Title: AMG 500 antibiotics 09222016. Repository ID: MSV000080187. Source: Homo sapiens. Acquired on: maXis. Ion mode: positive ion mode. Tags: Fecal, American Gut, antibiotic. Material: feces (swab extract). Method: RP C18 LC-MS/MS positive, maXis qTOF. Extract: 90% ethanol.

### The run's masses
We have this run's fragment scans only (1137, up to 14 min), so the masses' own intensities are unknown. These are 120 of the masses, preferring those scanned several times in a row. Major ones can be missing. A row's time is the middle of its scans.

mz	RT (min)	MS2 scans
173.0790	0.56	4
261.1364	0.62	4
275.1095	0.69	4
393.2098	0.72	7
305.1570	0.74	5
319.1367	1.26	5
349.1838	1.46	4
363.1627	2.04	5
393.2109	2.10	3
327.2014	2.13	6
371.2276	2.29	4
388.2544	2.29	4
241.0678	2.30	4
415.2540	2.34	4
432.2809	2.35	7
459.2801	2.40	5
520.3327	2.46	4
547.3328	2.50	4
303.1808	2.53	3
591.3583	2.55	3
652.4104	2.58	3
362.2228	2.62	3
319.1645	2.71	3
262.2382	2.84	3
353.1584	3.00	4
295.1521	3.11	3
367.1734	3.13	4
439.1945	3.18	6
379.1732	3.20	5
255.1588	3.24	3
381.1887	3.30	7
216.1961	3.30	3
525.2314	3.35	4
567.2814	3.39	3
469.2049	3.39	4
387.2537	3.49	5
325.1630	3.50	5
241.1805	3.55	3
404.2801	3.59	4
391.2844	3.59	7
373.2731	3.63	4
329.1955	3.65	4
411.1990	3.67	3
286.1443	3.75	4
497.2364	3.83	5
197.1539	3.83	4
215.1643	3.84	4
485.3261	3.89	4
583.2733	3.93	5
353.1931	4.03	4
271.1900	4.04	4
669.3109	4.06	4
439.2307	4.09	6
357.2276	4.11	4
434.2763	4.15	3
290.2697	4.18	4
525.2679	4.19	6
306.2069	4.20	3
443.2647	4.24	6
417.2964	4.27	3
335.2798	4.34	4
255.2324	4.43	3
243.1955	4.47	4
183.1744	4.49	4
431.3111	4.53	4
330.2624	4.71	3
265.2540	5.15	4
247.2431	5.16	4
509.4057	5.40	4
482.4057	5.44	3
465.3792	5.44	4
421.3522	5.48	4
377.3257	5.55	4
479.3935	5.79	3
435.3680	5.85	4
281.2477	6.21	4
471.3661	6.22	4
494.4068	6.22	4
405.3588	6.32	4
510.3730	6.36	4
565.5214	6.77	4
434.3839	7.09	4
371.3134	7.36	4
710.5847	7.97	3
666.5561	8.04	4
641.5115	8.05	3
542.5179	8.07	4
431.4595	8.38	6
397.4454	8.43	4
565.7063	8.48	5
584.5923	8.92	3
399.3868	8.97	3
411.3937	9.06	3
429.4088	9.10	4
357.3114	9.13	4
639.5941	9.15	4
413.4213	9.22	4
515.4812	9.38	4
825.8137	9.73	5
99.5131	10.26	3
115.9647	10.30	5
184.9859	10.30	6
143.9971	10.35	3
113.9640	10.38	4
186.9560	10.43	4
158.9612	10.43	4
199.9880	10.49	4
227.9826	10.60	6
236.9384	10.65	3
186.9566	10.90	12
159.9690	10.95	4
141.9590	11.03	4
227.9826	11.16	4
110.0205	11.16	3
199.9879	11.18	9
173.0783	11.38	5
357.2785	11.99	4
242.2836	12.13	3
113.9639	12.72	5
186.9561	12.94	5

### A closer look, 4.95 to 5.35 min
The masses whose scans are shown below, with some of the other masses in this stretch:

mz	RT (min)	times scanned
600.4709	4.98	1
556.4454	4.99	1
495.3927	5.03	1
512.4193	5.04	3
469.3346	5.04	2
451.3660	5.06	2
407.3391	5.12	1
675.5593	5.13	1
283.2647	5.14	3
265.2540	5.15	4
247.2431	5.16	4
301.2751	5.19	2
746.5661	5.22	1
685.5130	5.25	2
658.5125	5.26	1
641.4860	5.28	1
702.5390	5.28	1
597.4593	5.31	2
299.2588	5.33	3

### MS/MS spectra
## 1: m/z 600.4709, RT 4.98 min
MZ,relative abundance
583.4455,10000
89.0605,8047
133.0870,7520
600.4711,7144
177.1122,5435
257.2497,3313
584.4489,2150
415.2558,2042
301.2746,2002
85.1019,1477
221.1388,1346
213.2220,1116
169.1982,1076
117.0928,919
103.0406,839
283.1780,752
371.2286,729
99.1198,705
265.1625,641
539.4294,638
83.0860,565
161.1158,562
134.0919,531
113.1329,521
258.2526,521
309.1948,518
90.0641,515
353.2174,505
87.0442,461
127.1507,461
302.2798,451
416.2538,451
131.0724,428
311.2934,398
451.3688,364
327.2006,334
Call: Tentatively Polidocanol, CCCCCCCCCCCCOCCOCCOCCOCCOCCOCCOCCOCCOCCO or a related isomer (C30H62O10, [M+NH4]+). Class: Organooxygen compounds.
Fragment ions:
83.0860: C6H11+
85.1019: C6H13+
87.0442: C4H7O2+
89.0605: C4H9O2+
103.0406: C4H7O3+
113.1329: C8H17+
117.0928: C6H13O2+
133.0870: C6H13O3+
161.1158: C8H17O3+
177.1122: C8H17O4+
213.2220: C14H29O+
221.1388: C10H21O5+
257.2497: C16H33O2+
265.1625: C12H25O6+
301.2746: C18H37O3+
371.2286: C16H35O9+
415.2558: C18H39O10+
416.2538: C17H38NO10+
583.4455: C30H63O10+ (NH3 lost)
600.4711: C30H66NO10+ precursor

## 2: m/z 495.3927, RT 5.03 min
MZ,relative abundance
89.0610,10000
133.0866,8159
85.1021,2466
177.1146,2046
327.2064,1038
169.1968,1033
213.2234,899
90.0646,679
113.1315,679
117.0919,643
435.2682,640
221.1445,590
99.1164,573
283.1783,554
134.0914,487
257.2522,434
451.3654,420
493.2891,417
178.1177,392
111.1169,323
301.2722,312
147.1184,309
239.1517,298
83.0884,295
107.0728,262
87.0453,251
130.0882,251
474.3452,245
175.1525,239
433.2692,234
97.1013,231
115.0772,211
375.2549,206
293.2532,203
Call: Ion C26H55O8+, likely [M+H]+ of C26H54O8; structure open.
Structure candidates for C26H54O8 [M+H]+, most likely first:
Dodecylheptaglycol, CCCCCCCCCCCCOCCOCCOCCOCCOCCOCCOCCO: 49%
other: 51%
Fragment ions:
85.1021: C6H13+
89.0610: C4H9O2+
99.1164: C7H15+
113.1315: C8H17+
117.0919: C6H13O2+
133.0866: C6H13O3+
169.1968: C12H25+
213.2234: C14H29O+
283.1783: C12H27O7+
451.3654: C24H51O7+ (C2H4O lost)

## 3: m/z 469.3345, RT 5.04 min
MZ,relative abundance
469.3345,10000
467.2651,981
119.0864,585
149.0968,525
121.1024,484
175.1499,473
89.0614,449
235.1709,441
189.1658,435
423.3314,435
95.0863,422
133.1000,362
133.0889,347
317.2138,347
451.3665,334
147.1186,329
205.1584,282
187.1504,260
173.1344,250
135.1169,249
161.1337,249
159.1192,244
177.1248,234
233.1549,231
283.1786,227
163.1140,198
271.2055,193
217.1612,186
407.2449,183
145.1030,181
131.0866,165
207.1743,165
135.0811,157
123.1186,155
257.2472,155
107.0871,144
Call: Composition C30H45O4+; not identified further.
Fragment ions:
95.0863: C7H11+
107.0871: C8H11+
119.0864: C9H11+
121.1024: C9H13+
123.1186: C9H15+
131.0866: C10H11+
133.1000: C10H13+
135.0811: C9H11O+
135.1169: C10H15+
145.1030: C11H13+
147.1186: C11H15+
149.0968: C10H13O+
161.1337: C12H17+
173.1344: C13H17+
175.1499: C13H19+
187.1504: C14H19+
189.1658: C14H21+
205.1584: C14H21O+
207.1743: C14H23O+
217.1612: C15H21O+
233.1549: C15H21O2+
235.1709: C15H23O2+
257.2472: C16H33O2+
271.2055: C19H27O+
317.2138: C20H29O3+
469.3345: C30H45O4+ precursor

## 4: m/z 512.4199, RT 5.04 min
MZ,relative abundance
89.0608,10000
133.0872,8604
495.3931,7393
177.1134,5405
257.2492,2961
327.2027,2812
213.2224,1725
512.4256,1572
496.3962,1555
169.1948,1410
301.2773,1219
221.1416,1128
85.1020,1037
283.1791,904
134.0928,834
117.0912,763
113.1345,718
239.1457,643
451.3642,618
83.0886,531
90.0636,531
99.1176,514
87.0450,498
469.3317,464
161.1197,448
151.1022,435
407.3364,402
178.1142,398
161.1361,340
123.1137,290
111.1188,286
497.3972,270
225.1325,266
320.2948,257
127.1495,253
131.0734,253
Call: Comes out with scan 2, and together they fit one molecule, C26H54O8, as [M+H]+ there and [M+NH4]+ here. Tentatively Dodecylheptaglycol, CCCCCCCCCCCCOCCOCCOCCOCCOCCOCCOCCO or a related isomer (C26H54O8, [M+NH4]+). Class: Organooxygen compounds.
Fragment ions:
85.1020: C6H13+
87.0450: C4H7O2+
89.0608: C4H9O2+
99.1176: C7H15+
117.0912: C6H13O2+
133.0872: C6H13O3+
169.1948: C12H25+
177.1134: C8H17O4+
213.2224: C14H29O+
257.2492: C16H33O2+
327.2027: C14H31O8+
407.3364: C22H47O6+
451.3642: C24H51O7+ (C2H7NO lost)
495.3931: C26H55O8+ (NH3 lost)

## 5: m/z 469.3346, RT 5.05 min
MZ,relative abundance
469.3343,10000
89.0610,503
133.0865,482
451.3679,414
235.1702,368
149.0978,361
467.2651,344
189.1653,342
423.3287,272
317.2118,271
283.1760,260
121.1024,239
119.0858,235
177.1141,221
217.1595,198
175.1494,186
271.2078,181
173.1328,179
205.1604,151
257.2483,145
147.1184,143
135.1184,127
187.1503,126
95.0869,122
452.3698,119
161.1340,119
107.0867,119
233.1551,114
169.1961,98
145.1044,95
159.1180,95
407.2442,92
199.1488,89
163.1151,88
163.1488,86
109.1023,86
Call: Best ion formula, uncertain: C30H45O4+.
Fragment ions:
95.0869: C7H11+
107.0867: C8H11+
109.1023: C8H13+
119.0858: C9H11+
121.1024: C9H13+
135.1184: C10H15+
147.1184: C11H15+
149.0978: C10H13O+
159.1180: C12H15+
161.1340: C12H17+
163.1488: C12H19+
169.1961: C12H25+
173.1328: C13H17+
175.1494: C13H19+
187.1503: C14H19+
189.1653: C14H21+
199.1488: C15H19+
205.1604: C14H21O+
217.1595: C15H21O+
233.1551: C15H21O2+
235.1702: C15H23O2+
257.2483: C16H33O2+
271.2078: C19H27O+
317.2118: C20H29O3+
423.3287: C29H43O2+ (CH2O2 lost)
469.3343: C30H45O4+ precursor

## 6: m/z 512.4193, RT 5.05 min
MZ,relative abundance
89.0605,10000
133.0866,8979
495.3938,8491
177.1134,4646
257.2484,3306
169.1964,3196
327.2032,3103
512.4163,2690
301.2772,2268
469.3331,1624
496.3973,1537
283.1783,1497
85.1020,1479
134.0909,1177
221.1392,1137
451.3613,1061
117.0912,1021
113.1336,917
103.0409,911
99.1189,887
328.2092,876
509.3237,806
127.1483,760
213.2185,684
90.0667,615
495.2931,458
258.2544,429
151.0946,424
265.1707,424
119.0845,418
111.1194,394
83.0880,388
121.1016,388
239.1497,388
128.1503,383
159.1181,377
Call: Comes out with scan 2, and the two masses fit one molecule, C26H54O8, as [M+H]+ there and [M+NH4]+ here. Tentatively Dodecylheptaglycol, CCCCCCCCCCCCOCCOCCOCCOCCOCCOCCOCCO or a related isomer (C26H54O8, [M+NH4]+).
Fragment ions:
85.1020: C6H13+
89.0605: C4H9O2+
113.1336: C8H17+
117.0912: C6H13O2+
119.0845: C9H11+
127.1483: C9H19+
133.0866: C6H13O3+
169.1964: C12H25+
177.1134: C8H17O4+
221.1392: C10H21O5+
257.2484: C16H33O2+
283.1783: C12H27O7+
327.2032: C14H31O8+
451.3613: C24H51O7+ (C2H7NO lost)
495.3938: C26H55O8+ (NH3 lost)
512.4163: C26H58NO8+ precursor

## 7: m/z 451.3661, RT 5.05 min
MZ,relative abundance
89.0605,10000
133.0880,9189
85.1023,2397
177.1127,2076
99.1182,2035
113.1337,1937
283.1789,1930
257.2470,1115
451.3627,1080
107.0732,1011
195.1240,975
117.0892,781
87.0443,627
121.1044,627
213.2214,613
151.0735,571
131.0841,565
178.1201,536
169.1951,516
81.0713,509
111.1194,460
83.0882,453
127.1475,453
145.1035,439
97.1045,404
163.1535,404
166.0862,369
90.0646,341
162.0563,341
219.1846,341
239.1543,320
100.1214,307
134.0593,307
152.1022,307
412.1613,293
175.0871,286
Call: Tentatively Hexaethylene glycol monododecyl ether, CCCCCCCCCCCCOCCOCCOCCOCCOCCOCCO or a related isomer (C24H50O7, [M+H]+). Class: Organooxygen compounds.
Fragment ions:
81.0713: C6H9+
85.1023: C6H13+
87.0443: C4H7O2+
99.1182: C7H15+
113.1337: C8H17+
127.1475: C9H19+
131.0841: C10H11+
169.1951: C12H25+
195.1240: C8H19O5+
213.2214: C14H29O+
257.2470: C16H33O2+
451.3627: C24H51O7+ precursor

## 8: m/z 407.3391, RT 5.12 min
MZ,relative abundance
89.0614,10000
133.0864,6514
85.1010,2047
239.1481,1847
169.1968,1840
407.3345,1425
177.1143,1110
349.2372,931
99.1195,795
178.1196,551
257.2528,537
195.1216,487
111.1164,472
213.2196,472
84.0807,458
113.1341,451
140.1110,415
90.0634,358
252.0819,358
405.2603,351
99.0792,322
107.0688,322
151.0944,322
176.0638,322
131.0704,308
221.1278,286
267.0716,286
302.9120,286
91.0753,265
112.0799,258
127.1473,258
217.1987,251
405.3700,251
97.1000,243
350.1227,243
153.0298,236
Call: Level 3: C22H46O6 | [M+H]+ | Laureth-5 or isomer | CCCCCCCCCCCCOCCOCCOCCOCCOCCO The spectrum does not place double bonds or branches.
Fragment ions:
85.1010: C6H13+
97.1000: C7H13+
111.1164: C8H15+
113.1341: C8H17+
127.1473: C9H19+
169.1968: C12H25+
195.1216: C8H19O5+
239.1481: C10H23O6+
407.3345: C22H47O6+ precursor

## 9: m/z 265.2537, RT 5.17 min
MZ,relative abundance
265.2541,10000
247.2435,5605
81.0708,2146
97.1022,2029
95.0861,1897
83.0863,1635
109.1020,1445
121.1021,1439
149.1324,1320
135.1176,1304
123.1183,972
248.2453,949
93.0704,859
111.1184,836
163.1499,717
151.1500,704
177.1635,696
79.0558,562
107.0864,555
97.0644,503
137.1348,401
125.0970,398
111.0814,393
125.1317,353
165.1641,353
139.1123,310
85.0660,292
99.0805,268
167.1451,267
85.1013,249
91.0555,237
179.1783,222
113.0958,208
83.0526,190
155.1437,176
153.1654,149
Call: Composition C18H33O+; not identified further. Class: Fatty Acyls.
Fragment ions:
79.0558: C6H7+
81.0708: C6H9+
83.0863: C6H11+
85.0660: C5H9O+
85.1013: C6H13+
91.0555: C7H7+
93.0704: C7H9+
95.0861: C7H11+
97.0644: C6H9O+
97.1022: C7H13+
99.0805: C6H11O+
107.0864: C8H11+
109.1020: C8H13+
111.0814: C7H11O+
111.1184: C8H15+
121.1021: C9H13+
123.1183: C9H15+
125.0970: C8H13O+
125.1317: C9H17+
135.1176: C10H15+
139.1123: C9H15O+
149.1324: C11H17+
151.1500: C11H19+
163.1499: C12H19+
165.1641: C12H21+
167.1451: C11H19O+ (C7H14 lost)
177.1635: C13H21+ (C5H12O lost)
247.2435: C18H31+ (H2O lost)
265.2541: C18H33O+ precursor

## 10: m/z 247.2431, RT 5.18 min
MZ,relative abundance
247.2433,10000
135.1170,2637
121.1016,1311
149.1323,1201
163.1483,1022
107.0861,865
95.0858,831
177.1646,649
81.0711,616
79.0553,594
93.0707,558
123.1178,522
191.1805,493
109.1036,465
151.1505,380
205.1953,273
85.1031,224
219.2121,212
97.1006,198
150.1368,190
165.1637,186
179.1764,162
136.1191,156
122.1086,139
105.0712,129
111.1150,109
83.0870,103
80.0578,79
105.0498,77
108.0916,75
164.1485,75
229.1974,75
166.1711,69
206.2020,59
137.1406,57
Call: Composition C18H31+; not identified further.
Fragment ions:
79.0553: C6H7+
81.0711: C6H9+
85.1031: C6H13+
93.0707: C7H9+
95.0858: C7H11+
97.1006: C7H13+
105.0712: C8H9+
107.0861: C8H11+
111.1150: C8H15+
121.1016: C9H13+
123.1178: C9H15+
135.1170: C10H15+
149.1323: C11H17+ (C7H14 lost)
163.1483: C12H19+ (C6H12 lost)
165.1637: C12H21+ (C6H10 lost)
177.1646: C13H21+ (C5H10 lost)
191.1805: C14H23+ (C4H8 lost)
205.1953: C15H25+ (C3H6 lost)
219.2121: C16H27+ (C2H4 lost)
247.2433: C18H31+ precursor

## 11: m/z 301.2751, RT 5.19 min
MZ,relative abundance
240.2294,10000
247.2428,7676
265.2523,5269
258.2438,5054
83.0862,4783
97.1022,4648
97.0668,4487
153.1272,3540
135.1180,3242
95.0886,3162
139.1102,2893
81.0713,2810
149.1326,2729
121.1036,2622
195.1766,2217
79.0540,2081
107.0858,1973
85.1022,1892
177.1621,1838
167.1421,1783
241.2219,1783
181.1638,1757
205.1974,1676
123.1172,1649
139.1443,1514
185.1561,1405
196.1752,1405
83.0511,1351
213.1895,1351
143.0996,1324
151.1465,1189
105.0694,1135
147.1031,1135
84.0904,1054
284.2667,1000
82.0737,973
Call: Best ion formula, uncertain: C18H37O3+. This ion alone may not settle the call.
Fragment ions:
79.0540: C6H7+
81.0713: C6H9+
83.0511: C5H7O+
83.0862: C6H11+
85.1022: C6H13+
97.0668: C6H9O+
97.1022: C7H13+
105.0694: C8H9+
107.0858: C8H11+
123.1172: C9H15+
135.1180: C10H15+
139.1102: C9H15O+
147.1031: C7H15O3+
149.1326: C11H17+
151.1465: C11H19+
153.1272: C10H17O+
205.1974: C15H25+
247.2428: C18H31+ (3 H2O lost)
265.2523: C18H33O+ (2 H2O lost)

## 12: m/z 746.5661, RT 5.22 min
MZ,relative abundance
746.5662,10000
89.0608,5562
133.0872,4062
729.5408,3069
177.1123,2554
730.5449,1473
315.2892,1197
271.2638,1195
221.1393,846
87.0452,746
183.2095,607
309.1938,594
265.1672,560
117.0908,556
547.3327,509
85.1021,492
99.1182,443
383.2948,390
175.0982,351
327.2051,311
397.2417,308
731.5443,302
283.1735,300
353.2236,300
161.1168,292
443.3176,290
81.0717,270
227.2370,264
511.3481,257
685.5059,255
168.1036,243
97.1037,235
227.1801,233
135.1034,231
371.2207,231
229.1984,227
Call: Neutral losses: NH3 to 729.5408. Small ions: 99.1182 C7H15+, 89.0608 C4H9O2+, 87.0452 C4H7O2+, 85.1021 C6H13+.

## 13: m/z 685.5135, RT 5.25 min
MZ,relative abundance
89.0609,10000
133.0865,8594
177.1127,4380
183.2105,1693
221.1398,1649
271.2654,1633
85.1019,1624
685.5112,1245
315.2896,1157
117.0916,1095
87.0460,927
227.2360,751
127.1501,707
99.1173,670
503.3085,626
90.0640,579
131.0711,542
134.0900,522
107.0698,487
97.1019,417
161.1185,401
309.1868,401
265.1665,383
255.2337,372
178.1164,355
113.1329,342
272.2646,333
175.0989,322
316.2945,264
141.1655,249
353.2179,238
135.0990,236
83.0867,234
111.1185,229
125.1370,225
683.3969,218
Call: Tentatively CCCCCCCCCCCCCOCCOCCOCCOCCOCCOCCOCCOCCOCCOCCOCCO or a related isomer (C35H72O12, [M+H]+). Class: Organooxygen compounds.
Structure candidates for C35H72O12 [M+H]+, most likely first:
CCCCCCCCCCCCCOCCOCCOCCOCCOCCOCCOCCOCCOCCOCCOCCO: 37%
CC(C)CCCCCCCCCCOCCOCCOCCOCCOCCOCCOCCOCCOCCOCCOCCO: 4%
other: 59%
Fragment ions:
85.1019: C6H13+
87.0460: C4H7O2+
89.0609: C4H9O2+
97.1019: C7H13+
99.1173: C7H15+
107.0698: C4H11O3+
117.0916: C6H13O2+
127.1501: C9H19+
131.0711: C6H11O3+
133.0865: C6H13O3+
161.1185: C8H17O3+
177.1127: C8H17O4+
183.2105: C13H27+
221.1398: C10H21O5+
227.2360: C15H31O+
271.2654: C17H35O2+
309.1868: C21H25O2+
315.2896: C19H39O3+
503.3085: C22H47O12+
685.5112: C35H73O12+ precursor

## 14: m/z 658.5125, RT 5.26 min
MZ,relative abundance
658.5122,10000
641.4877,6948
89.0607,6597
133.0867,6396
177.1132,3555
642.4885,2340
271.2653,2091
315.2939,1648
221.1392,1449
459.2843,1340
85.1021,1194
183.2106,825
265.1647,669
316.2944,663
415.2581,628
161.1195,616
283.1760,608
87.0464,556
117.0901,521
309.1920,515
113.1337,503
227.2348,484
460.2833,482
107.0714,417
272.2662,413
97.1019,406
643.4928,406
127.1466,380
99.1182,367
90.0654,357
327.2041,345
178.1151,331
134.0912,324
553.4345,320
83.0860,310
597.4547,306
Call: Composition C33H72NO11+; not identified further. Class: Organooxygen compounds.
Fragment ions:
83.0860: C6H11+
85.1021: C6H13+
89.0607: C4H9O2+
97.1019: C7H13+
99.1182: C7H15+
107.0714: C4H11O3+
113.1337: C8H17+
117.0901: C6H13O2+
127.1466: C9H19+
133.0867: C6H13O3+
177.1132: C8H17O4+
183.2106: C13H27+
221.1392: C10H21O5+
227.2348: C15H31O+
265.1647: C12H25O6+
271.2653: C17H35O2+
283.1760: C12H27O7+
309.1920: C14H29O7+
415.2581: C18H39O10+
459.2843: C20H43O11+
553.4345: C29H61O9+
597.4547: C31H65O10+ (C2H7NO lost)
641.4877: C33H69O11+ (NH3 lost)
658.5122: C33H72NO11+ precursor

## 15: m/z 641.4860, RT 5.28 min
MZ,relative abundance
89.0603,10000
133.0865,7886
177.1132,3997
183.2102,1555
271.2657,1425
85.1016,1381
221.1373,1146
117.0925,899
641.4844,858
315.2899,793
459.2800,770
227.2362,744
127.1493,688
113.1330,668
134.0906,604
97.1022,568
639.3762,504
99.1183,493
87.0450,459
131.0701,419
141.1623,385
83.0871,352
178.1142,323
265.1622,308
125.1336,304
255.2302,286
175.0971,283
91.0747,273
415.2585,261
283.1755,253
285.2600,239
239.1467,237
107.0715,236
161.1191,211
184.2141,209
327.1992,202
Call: Tentatively C13-Alcohol-10-ethoxylate, CCCCCCCCCCCCCOCCOCCOCCOCCOCCOCCOCCOCCOCCOCCO or a related isomer (C33H68O11, [M+H]+). Class: Organooxygen compounds.
Structure candidates for C33H68O11 [M+H]+, most likely first:
C13-Alcohol-10-ethoxylate, CCCCCCCCCCCCCOCCOCCOCCOCCOCCOCCOCCOCCOCCOCCO: 34%
CC(C)CCCCCCCCCCOCCOCCOCCOCCOCCOCCOCCOCCOCCOCCO: 3%
other: 63%
Fragment ions:
85.1016: C6H13+
87.0450: C4H7O2+
89.0603: C4H9O2+
97.1022: C7H13+
99.1183: C7H15+
113.1330: C8H17+
117.0925: C6H13O2+
127.1493: C9H19+
131.0701: C6H11O3+
133.0865: C6H13O3+
177.1132: C8H17O4+
183.2102: C13H27+
221.1373: C10H21O5+
227.2362: C15H31O+
271.2657: C17H35O2+
315.2899: C19H39O3+
459.2800: C20H43O11+
641.4844: C33H69O11+ precursor

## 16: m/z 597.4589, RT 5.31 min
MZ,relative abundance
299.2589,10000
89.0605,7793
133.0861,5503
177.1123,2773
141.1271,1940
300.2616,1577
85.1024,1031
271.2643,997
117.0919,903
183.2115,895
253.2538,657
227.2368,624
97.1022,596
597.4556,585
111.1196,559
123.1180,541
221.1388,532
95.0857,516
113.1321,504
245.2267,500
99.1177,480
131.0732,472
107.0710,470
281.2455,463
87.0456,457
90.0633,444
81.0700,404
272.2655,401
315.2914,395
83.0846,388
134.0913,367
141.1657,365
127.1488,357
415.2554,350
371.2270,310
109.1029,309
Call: Ion C31H65O10+, likely [M+H]+ of C31H64O10; structure open. Class: Organooxygen compounds.
Structure candidates for C31H64O10 [M+H]+, most likely first:
CCCCCCCCCCCCCOCCOCCOCCOCCOCCOCCOCCOCCOCCO: 25%
CC(C)CCCCCCCCCCOCCOCCOCCOCCOCCOCCOCCOCCOCCO: 4%
CCCCCCCCCCC(C)COCCOCCOCCOCCOCCOCCOCCOCCOCCO: 3%
other: 68%
Fragment ions:
81.0700: C6H9+
85.1024: C6H13+
87.0456: C4H7O2+
89.0605: C4H9O2+
95.0857: C7H11+
97.1022: C7H13+
99.1177: C7H15+
107.0710: C4H11O3+
113.1321: C8H17+
117.0919: C6H13O2+
123.1180: C9H15+
133.0861: C6H13O3+
141.1271: C9H17O+
177.1123: C8H17O4+
183.2115: C13H27+
221.1388: C10H21O5+
227.2368: C15H31O+
245.2267: C18H29+
253.2538: C17H33O+
271.2643: C17H35O2+
281.2455: C18H33O2+
299.2589: C18H35O3+
597.4556: C31H65O10+ precursor

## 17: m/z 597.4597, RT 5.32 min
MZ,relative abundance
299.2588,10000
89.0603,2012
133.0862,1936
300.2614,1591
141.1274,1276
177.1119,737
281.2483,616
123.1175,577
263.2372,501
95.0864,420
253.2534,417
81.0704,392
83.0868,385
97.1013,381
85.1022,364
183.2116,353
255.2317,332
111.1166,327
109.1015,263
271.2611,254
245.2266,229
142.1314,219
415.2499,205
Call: Best ion formula, uncertain: C31H65O10+. This scan alone may not settle the call.
Structure candidates for C31H64O10 [M+H]+, most likely first:
CCCCCCCCCCCCCOCCOCCOCCOCCOCCOCCOCCOCCOCCO: 22%
CCCCCCCCCCC(C)COCCOCCOCCOCCOCCOCCOCCOCCOCCO: 3%
other: 75%
Fragment ions:
89.0603: C4H9O2+
95.0864: C7H11+
123.1175: C9H15+
133.0862: C6H13O3+
141.1274: C9H17O+
177.1119: C8H17O4+
253.2534: C17H33O+
263.2372: C18H31O+
281.2483: C18H33O2+
299.2588: C18H35O3+

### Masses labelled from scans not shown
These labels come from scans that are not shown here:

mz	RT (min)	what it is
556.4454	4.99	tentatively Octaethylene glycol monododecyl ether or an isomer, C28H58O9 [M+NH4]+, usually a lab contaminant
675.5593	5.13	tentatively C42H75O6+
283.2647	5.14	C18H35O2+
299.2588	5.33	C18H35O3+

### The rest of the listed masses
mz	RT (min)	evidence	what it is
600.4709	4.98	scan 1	tentatively Polidocanol or an isomer, C30H62O10 [M+NH4]+, usually a lab contaminant
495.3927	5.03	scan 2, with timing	probably [M+H]+ of the molecule that gives 512.4193 (tentatively Dodecylheptaglycol or an isomer), usually a lab contaminant
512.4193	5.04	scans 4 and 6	tentatively Dodecylheptaglycol or an isomer, C26H54O8 [M+NH4]+, usually a lab contaminant
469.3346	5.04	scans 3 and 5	C30H45O4+
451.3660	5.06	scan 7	tentatively Hexaethylene glycol monododecyl ether or an isomer, C24H50O7 [M+H]+, usually a lab contaminant
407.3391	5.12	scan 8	tentatively Laureth-5 or an isomer, C22H46O6 [M+H]+, usually a lab contaminant
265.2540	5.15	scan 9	C18H33O+
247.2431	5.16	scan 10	C18H31+
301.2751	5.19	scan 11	tentatively C18H37O3+
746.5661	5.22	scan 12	unknown
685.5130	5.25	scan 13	tentatively CCCCCCCCCCCCCOCCOCCOCCOCCOCCOCCOCCOCCOCCOCCOCCO or an isomer, C35H72O12 [M+H]+, usually a lab contaminant
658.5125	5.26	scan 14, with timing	probably [M+NH4]+ of the molecule that gives 641.4860 (tentatively C13-Alcohol-10-ethoxylate or an isomer), usually a lab contaminant
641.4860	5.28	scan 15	tentatively C13-Alcohol-10-ethoxylate or an isomer, C33H68O11 [M+H]+, usually a lab contaminant
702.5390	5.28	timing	probably [M+NH4]+ of the molecule that gives 685.5130 (C35H72O12), usually a lab contaminant
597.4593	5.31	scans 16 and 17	probably C31H64O10 [M+H]+, in a PEG-type series, so probably a contaminant

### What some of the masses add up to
- At 5.04 min, 2 masses probably come from one molecule, tentatively Dodecylheptaglycol or an isomer (C26H54O8), usually a lab contaminant: 512.4193 [M+NH4]+ and 495.3927 [M+H]+.
- At 5.25 min, 2 masses probably come from one molecule, tentatively CCCCCCCCCCCCCOCCOCCOCCOCCOCCOCCOCCOCCOCCOCCOCCO or an isomer (C35H72O12), usually a lab contaminant: 685.5130 [M+H]+ and 702.5390 [M+NH4]+.
- At 5.28 min, 2 masses probably come from one molecule, tentatively C13-Alcohol-10-ethoxylate or an isomer (C33H68O11), usually a lab contaminant: 641.4860 [M+H]+ and 658.5125 [M+NH4]+.